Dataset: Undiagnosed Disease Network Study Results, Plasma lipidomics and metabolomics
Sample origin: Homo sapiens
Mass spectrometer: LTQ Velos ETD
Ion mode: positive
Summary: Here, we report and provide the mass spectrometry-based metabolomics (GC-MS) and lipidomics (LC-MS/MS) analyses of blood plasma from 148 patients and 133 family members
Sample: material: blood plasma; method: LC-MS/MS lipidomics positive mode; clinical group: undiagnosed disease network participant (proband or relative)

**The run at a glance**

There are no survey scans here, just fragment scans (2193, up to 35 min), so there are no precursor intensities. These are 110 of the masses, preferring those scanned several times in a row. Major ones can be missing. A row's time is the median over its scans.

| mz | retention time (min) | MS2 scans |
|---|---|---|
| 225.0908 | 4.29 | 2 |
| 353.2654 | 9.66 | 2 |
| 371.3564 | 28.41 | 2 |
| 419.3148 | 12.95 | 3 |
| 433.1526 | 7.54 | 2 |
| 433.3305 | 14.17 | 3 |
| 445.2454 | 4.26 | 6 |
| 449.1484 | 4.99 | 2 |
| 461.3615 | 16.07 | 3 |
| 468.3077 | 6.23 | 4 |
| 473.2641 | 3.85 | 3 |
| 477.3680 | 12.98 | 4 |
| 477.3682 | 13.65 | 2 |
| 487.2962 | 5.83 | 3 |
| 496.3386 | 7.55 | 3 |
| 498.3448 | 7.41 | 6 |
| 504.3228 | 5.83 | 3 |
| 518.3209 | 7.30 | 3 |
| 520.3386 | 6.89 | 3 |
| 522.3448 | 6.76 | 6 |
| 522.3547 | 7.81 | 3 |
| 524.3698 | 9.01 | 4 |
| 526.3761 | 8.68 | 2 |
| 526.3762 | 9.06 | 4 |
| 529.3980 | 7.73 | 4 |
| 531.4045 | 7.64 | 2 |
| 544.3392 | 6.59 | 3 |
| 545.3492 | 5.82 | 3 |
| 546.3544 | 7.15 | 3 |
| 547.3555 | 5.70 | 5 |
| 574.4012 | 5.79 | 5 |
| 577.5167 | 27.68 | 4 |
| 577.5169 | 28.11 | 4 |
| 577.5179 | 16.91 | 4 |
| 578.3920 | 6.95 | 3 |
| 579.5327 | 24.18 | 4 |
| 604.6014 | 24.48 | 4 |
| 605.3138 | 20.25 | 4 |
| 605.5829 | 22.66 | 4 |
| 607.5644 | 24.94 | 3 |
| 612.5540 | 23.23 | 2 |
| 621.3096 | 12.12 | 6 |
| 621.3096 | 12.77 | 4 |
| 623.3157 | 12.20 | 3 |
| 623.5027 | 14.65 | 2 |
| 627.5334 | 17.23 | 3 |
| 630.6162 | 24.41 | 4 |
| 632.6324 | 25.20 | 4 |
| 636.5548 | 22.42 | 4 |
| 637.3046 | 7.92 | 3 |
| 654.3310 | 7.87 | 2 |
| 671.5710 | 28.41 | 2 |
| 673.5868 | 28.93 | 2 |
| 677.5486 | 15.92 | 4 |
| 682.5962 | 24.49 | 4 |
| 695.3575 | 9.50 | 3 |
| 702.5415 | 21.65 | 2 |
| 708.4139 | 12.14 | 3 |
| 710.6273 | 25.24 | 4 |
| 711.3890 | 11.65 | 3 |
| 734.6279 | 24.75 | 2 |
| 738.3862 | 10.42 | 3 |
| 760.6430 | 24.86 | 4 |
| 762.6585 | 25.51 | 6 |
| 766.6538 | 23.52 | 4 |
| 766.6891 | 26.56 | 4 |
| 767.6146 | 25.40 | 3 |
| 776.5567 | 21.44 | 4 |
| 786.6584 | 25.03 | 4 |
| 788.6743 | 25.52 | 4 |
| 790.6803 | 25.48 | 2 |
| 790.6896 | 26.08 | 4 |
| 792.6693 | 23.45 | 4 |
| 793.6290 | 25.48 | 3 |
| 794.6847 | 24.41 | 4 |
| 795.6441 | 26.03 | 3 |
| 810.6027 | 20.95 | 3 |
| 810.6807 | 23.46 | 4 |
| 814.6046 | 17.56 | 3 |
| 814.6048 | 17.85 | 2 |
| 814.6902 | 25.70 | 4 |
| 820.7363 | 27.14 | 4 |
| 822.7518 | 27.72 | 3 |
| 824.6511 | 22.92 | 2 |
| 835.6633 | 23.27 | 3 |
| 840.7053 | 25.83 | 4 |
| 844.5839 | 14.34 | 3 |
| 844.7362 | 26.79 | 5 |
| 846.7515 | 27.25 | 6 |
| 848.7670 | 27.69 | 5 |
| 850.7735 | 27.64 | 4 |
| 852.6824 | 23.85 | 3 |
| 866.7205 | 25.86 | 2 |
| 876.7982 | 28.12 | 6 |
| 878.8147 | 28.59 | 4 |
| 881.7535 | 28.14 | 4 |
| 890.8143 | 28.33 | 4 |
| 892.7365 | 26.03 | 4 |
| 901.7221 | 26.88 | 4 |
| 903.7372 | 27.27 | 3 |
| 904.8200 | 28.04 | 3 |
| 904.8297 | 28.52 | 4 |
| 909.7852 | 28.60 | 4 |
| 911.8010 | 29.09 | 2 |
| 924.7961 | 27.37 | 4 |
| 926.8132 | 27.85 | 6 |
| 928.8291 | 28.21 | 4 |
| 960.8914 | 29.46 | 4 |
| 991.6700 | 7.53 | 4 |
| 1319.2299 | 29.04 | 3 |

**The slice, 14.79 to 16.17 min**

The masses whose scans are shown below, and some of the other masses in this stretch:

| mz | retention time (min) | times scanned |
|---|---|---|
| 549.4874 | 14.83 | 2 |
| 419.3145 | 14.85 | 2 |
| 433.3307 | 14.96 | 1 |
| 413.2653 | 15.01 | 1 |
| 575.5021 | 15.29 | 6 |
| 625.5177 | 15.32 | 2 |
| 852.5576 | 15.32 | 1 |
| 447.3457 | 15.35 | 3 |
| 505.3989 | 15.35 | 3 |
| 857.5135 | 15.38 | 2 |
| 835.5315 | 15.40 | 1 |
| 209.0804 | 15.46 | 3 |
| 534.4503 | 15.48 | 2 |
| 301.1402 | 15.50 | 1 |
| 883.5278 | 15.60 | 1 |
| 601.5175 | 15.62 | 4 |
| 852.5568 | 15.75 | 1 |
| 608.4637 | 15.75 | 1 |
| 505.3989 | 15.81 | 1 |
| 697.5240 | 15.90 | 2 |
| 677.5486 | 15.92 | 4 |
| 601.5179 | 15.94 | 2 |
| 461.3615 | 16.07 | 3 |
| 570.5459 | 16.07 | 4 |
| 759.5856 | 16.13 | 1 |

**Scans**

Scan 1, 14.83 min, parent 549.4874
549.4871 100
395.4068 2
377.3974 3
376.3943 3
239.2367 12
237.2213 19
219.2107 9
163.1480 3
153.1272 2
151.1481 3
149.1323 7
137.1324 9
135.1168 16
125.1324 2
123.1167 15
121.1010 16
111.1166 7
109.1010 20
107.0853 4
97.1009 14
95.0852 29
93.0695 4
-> Likely formula C35H66O5 ([M+H-H2O]+, ion C35H65O4+). Class: Glycerolipids.
Fragment ions:
- 93.0695: C7H9+
- 95.0852: C7H11+
- 97.1009: C7H13+
- 107.0853: C8H11+
- 109.1010: C8H13+
- 111.1166: C8H15+
- 121.1010: C9H13+
- 123.1167: C9H15+
- 125.1324: C9H17+
- 135.1168: C10H15+
- 137.1324: C10H17+
- 149.1323: C11H17+
- 151.1481: C11H19+
- 153.1272: C10H17O+
- 163.1480: C12H19+
- 219.2107: C16H27+
- 237.2213: C16H29O+
- 239.2367: C16H31O+
- 549.4871: precursor

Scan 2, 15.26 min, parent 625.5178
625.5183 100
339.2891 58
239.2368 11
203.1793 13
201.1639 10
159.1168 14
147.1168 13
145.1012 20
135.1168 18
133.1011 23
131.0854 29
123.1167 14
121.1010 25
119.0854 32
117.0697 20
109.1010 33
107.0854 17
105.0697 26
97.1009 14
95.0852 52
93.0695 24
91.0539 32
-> Likely formula C41H70O5 ([M+H-H2O]+, ion C41H69O4+). Class: Glycerolipids.
Fragment ions:
- 91.0539: C7H7+
- 93.0695: C7H9+
- 95.0852: C7H11+
- 97.1009: C7H13+
- 105.0697: C8H9+
- 107.0854: C8H11+
- 109.1010: C8H13+
- 117.0697: C9H9+
- 119.0854: C9H11+
- 121.1010: C9H13+
- 123.1167: C9H15+
- 131.0854: C10H11+
- 133.1011: C10H13+
- 135.1168: C10H15+
- 145.1012: C11H13+
- 147.1168: C11H15+
- 159.1168: C12H15+
- 201.1639: C15H21+
- 203.1793: C15H23+
- 239.2368: C16H31O+
- 339.2891: C21H39O3+
- 625.5183: precursor

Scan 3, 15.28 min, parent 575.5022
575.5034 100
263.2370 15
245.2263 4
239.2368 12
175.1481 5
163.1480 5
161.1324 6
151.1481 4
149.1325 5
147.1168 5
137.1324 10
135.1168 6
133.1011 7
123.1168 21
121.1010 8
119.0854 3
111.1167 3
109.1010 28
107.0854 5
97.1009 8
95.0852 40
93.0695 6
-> Composition C37H67O4+; not identified further. Class: Glycerolipids.
Fragment ions:
- 93.0695: C7H9+
- 95.0852: C7H11+
- 97.1009: C7H13+
- 107.0854: C8H11+
- 109.1010: C8H13+
- 111.1167: C8H15+
- 119.0854: C9H11+
- 121.1010: C9H13+
- 123.1168: C9H15+
- 133.1011: C10H13+
- 135.1168: C10H15+
- 137.1324: C10H17+
- 147.1168: C11H15+
- 149.1325: C11H17+
- 151.1481: C11H19+
- 161.1324: C12H17+
- 163.1480: C12H19+
- 175.1481: C13H19+
- 239.2368: C16H31O+
- 245.2263: C18H29+
- 263.2370: C18H31O+
- 575.5034: precursor

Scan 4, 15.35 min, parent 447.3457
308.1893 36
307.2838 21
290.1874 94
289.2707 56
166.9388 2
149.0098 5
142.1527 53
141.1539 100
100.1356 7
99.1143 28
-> Best ion formula, uncertain: C28H47O4+. A better scan would help confirm this. Much of the strong signal is not assigned to this ion.

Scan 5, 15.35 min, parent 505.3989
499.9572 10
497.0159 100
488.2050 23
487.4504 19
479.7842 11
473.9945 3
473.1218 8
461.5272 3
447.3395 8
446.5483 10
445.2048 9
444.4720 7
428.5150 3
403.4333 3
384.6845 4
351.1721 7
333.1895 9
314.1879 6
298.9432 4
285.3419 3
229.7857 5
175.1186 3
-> Best ion formula, uncertain: C30H53N2O4+. A better scan would help confirm this. Much of the strong signal is not assigned to this ion.

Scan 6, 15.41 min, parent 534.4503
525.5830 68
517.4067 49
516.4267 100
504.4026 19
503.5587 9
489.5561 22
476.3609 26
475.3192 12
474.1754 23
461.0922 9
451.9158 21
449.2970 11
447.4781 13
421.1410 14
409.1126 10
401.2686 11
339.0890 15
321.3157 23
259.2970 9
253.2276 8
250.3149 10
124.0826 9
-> Best ion formula, uncertain: C33H60NO4+. A better scan would help confirm this. Much of the strong signal is not assigned to this ion.

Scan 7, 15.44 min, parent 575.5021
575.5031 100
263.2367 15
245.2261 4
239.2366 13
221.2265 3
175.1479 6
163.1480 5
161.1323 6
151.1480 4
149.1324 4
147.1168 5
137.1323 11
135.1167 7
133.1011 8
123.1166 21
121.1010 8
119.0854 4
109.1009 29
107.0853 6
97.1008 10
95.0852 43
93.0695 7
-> Composition C37H67O4+; not identified further.
Fragment ions:
- 93.0695: C7H9+
- 95.0852: C7H11+
- 97.1008: C7H13+
- 107.0853: C8H11+
- 109.1009: C8H13+
- 119.0854: C9H11+
- 121.1010: C9H13+
- 123.1166: C9H15+
- 133.1011: C10H13+
- 135.1167: C10H15+
- 137.1323: C10H17+
- 147.1168: C11H15+
- 149.1324: C11H17+
- 151.1480: C11H19+
- 161.1323: C12H17+
- 163.1480: C12H19+
- 175.1479: C13H19+
- 221.2265: C16H29+
- 239.2366: C16H31O+
- 245.2261: C18H29+
- 263.2367: C18H31O+
- 575.5031: precursor

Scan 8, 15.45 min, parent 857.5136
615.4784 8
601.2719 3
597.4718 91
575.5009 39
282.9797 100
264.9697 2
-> Likely formula C43H79O13P ([M+Na]+, ion C43H79NaO13P+). Class: Glycerophospholipids.

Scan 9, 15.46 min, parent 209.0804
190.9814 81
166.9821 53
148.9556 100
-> Best ion formula, uncertain: C11H13O4+. Much of the strong signal is not assigned to this ion.

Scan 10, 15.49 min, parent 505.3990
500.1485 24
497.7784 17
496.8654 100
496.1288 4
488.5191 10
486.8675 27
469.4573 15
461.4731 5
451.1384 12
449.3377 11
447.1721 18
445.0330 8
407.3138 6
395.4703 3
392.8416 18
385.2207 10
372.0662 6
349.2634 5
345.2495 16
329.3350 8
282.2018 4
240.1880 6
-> Best ion formula, uncertain: C30H53N2O4+. A better scan would help confirm this. Much of the strong signal is not assigned to this ion.

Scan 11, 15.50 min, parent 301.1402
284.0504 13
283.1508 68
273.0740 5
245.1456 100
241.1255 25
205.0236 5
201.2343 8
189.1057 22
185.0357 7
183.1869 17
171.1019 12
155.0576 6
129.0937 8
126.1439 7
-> Composition C16H22NaO4+; not identified further. Another ion of the same compound would help confirm this.

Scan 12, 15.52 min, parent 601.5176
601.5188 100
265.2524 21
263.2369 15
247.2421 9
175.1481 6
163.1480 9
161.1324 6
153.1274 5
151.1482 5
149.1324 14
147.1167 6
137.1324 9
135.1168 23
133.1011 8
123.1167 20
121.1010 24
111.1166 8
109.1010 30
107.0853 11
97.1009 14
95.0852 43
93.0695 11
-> Likely formula C39H70O5 ([M+H-H2O]+, ion C39H69O4+).
Fragment ions:
- 93.0695: C7H9+
- 95.0852: C7H11+
- 97.1009: C7H13+
- 107.0853: C8H11+
- 109.1010: C8H13+
- 111.1166: C8H15+
- 121.1010: C9H13+
- 123.1167: C9H15+
- 133.1011: C10H13+
- 135.1168: C10H15+
- 137.1324: C10H17+
- 147.1167: C11H15+
- 149.1324: C11H17+
- 151.1482: C11H19+
- 153.1274: C10H17O+
- 161.1324: C12H17+
- 163.1480: C12H19+
- 175.1481: C13H19+
- 247.2421: C18H31+
- 263.2369: C18H31O+
- 265.2524: C18H33O+
- 601.5188: precursor

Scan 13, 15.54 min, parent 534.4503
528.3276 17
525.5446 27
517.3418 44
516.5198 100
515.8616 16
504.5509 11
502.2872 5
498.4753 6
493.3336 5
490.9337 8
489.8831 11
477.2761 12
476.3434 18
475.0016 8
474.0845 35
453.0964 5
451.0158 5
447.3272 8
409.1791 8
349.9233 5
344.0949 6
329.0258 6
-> Best ion formula, uncertain: C33H60NO4+. A better scan would help confirm this. Much of the strong signal is not assigned to this ion.

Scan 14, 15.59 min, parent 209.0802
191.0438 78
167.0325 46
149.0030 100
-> Likely calcium adduct ion: CaC5H17N2O4+. A better scan would help confirm this.

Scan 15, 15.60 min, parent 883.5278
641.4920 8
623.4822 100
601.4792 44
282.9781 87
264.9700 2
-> Likely the lipid PI 38:6 (C47H79O13P, [M+H]+). A better scan would help confirm this.
Fragment ions:
- 601.4792: C38H65O5+
- 623.4822: C44H63O2+

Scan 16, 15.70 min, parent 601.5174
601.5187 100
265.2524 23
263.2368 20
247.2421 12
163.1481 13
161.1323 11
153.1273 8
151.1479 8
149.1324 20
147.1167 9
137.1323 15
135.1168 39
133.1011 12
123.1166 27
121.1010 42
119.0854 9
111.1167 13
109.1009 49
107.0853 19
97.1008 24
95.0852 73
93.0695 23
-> Likely formula C39H70O5 ([M+H-H2O]+, ion C39H69O4+).
Fragment ions:
- 93.0695: C7H9+
- 95.0852: C7H11+
- 97.1008: C7H13+
- 107.0853: C8H11+
- 109.1009: C8H13+
- 111.1167: C8H15+
- 119.0854: C9H11+
- 121.1010: C9H13+
- 123.1166: C9H15+
- 133.1011: C10H13+
- 135.1168: C10H15+
- 137.1323: C10H17+
- 147.1167: C11H15+
- 149.1324: C11H17+
- 151.1479: C11H19+
- 153.1273: C10H17O+
- 161.1323: C12H17+
- 163.1481: C12H19+
- 247.2421: C18H31+
- 263.2368: C18H31O+
- 265.2524: C18H33O+
- 601.5187: precursor

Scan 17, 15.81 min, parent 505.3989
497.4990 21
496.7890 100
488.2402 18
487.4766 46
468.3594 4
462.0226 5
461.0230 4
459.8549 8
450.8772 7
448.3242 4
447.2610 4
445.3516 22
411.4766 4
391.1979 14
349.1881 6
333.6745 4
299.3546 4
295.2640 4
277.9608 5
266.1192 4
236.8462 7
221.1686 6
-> Best ion formula, uncertain: C30H53N2O4+. A better scan would help confirm this. Much of the strong signal is not assigned to this ion.

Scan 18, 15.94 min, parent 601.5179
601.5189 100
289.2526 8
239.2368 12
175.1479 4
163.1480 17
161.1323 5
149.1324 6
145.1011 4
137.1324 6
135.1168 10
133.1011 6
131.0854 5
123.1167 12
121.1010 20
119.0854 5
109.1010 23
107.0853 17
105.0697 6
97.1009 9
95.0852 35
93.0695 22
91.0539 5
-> Likely formula C39H70O5 ([M+H-H2O]+, ion C39H69O4+). Class: Glycerolipids.
Fragment ions:
- 91.0539: C7H7+
- 93.0695: C7H9+
- 95.0852: C7H11+
- 97.1009: C7H13+
- 105.0697: C8H9+
- 107.0853: C8H11+
- 109.1010: C8H13+
- 119.0854: C9H11+
- 121.1010: C9H13+
- 123.1167: C9H15+
- 131.0854: C10H11+
- 133.1011: C10H13+
- 135.1168: C10H15+
- 137.1324: C10H17+
- 145.1011: C11H13+
- 149.1324: C11H17+
- 161.1323: C12H17+
- 163.1480: C12H19+
- 175.1479: C13H19+
- 239.2368: C16H31O+
- 289.2526: C20H33O+
- 601.5189: precursor

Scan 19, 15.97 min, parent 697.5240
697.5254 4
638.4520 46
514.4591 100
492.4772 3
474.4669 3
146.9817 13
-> Lipid SM 32:1;O2 (C37H75N2O6P, [M+Na]+); chains and positions are not fixed.
Fragment ions:
- 146.9817: C2H5NaO4P+
- 638.4520: C34H66NNaO6P+ (loss of C3H9N)
- 697.5254: precursor

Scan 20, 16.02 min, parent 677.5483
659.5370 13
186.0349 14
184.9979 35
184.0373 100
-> Best ion formula, uncertain: C37H76N2O6P+. What was isolated is the M+2 isotope of that ion.

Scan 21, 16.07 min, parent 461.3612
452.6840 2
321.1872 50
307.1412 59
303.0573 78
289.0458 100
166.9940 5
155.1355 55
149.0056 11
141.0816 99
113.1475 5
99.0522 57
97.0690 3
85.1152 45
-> Best ion formula, uncertain: C29H49O4+. A better scan would help confirm this. Much of the strong signal is not assigned to this ion.

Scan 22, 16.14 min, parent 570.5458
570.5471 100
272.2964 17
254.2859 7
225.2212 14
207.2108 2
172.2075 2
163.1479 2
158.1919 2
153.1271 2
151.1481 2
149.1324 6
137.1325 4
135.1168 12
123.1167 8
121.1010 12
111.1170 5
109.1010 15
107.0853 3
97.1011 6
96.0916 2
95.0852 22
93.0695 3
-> By mass alone: 163.1479 C12H19+, 153.1271 C10H17O+, 151.1481 C11H19+, 149.1324 C11H17+, 137.1325 C10H17+, 135.1168 C10H15+, 123.1167 C9H15+, 121.1010 C9H13+, 111.1170 C8H15+, 109.1010 C8H13+, 107.0853 C8H11+, 97.1011 C7H13+, 95.0852 C7H11+, 93.0695 C7H9+.

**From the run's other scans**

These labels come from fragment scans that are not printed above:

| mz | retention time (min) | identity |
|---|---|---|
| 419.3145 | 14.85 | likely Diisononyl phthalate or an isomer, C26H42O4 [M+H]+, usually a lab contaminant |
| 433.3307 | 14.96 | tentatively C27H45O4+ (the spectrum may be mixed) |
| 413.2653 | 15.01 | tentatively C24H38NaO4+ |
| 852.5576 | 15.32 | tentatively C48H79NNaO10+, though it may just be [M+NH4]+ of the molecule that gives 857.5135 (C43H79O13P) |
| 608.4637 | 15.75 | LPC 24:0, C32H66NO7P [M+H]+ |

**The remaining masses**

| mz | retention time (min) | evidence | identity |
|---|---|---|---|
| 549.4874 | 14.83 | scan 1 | probably C35H66O5 [M+H-H2O]+ |
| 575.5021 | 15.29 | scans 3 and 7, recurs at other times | C37H67O4+ (perhaps background, or a peak's tail) |
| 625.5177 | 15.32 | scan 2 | probably C41H70O5 [M+H-H2O]+ |
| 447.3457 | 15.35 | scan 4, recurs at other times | tentatively C28H47O4+ (the spectrum may be mixed) (perhaps background, or a peak's tail) |
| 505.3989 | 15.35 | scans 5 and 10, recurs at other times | tentatively C30H53N2O4+ (the spectrum may be mixed) (perhaps background, or a peak's tail) |
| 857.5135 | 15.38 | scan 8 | probably C43H79O13P [M+Na]+ |
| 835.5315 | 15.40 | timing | probably [M+H]+ of the molecule that gives 857.5135 (C43H79O13P) |
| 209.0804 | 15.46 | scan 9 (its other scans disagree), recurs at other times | tentatively C11H13O4+ (the spectrum may be mixed) (perhaps background, or a peak's tail) |
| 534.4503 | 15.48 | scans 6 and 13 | tentatively C33H60NO4+ (the spectrum may be mixed) |
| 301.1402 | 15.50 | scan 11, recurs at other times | probably C16H22NaO4+ (perhaps background, or a peak's tail) |
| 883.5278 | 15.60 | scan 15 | likely PI 38:6, C47H79O13P [M+H]+ |
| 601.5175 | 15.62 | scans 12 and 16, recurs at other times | probably C39H70O5 [M+H-H2O]+ (perhaps background, or a peak's tail) |
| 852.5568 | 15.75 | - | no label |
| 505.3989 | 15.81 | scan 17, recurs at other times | tentatively C30H53N2O4+ (the spectrum may be mixed) (perhaps background, or a peak's tail) |
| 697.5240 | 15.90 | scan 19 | SM 32:1;O2, C37H75N2O6P [M+Na]+ |
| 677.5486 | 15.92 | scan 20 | perhaps an isotope peak of C37H76N2O6P+ |
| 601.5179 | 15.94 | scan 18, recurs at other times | probably C39H70O5 [M+H-H2O]+ (perhaps background, or a peak's tail) |
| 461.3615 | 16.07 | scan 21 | tentatively C29H49O4+ (the spectrum may be mixed) |
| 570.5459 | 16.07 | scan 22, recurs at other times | no label (perhaps background, or a peak's tail) |
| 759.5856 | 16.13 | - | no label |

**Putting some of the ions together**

- At 15.38 min, 2 masses probably come from one molecule, C43H79O13P: 857.5135 [M+Na]+ and 835.5315 [M+H]+.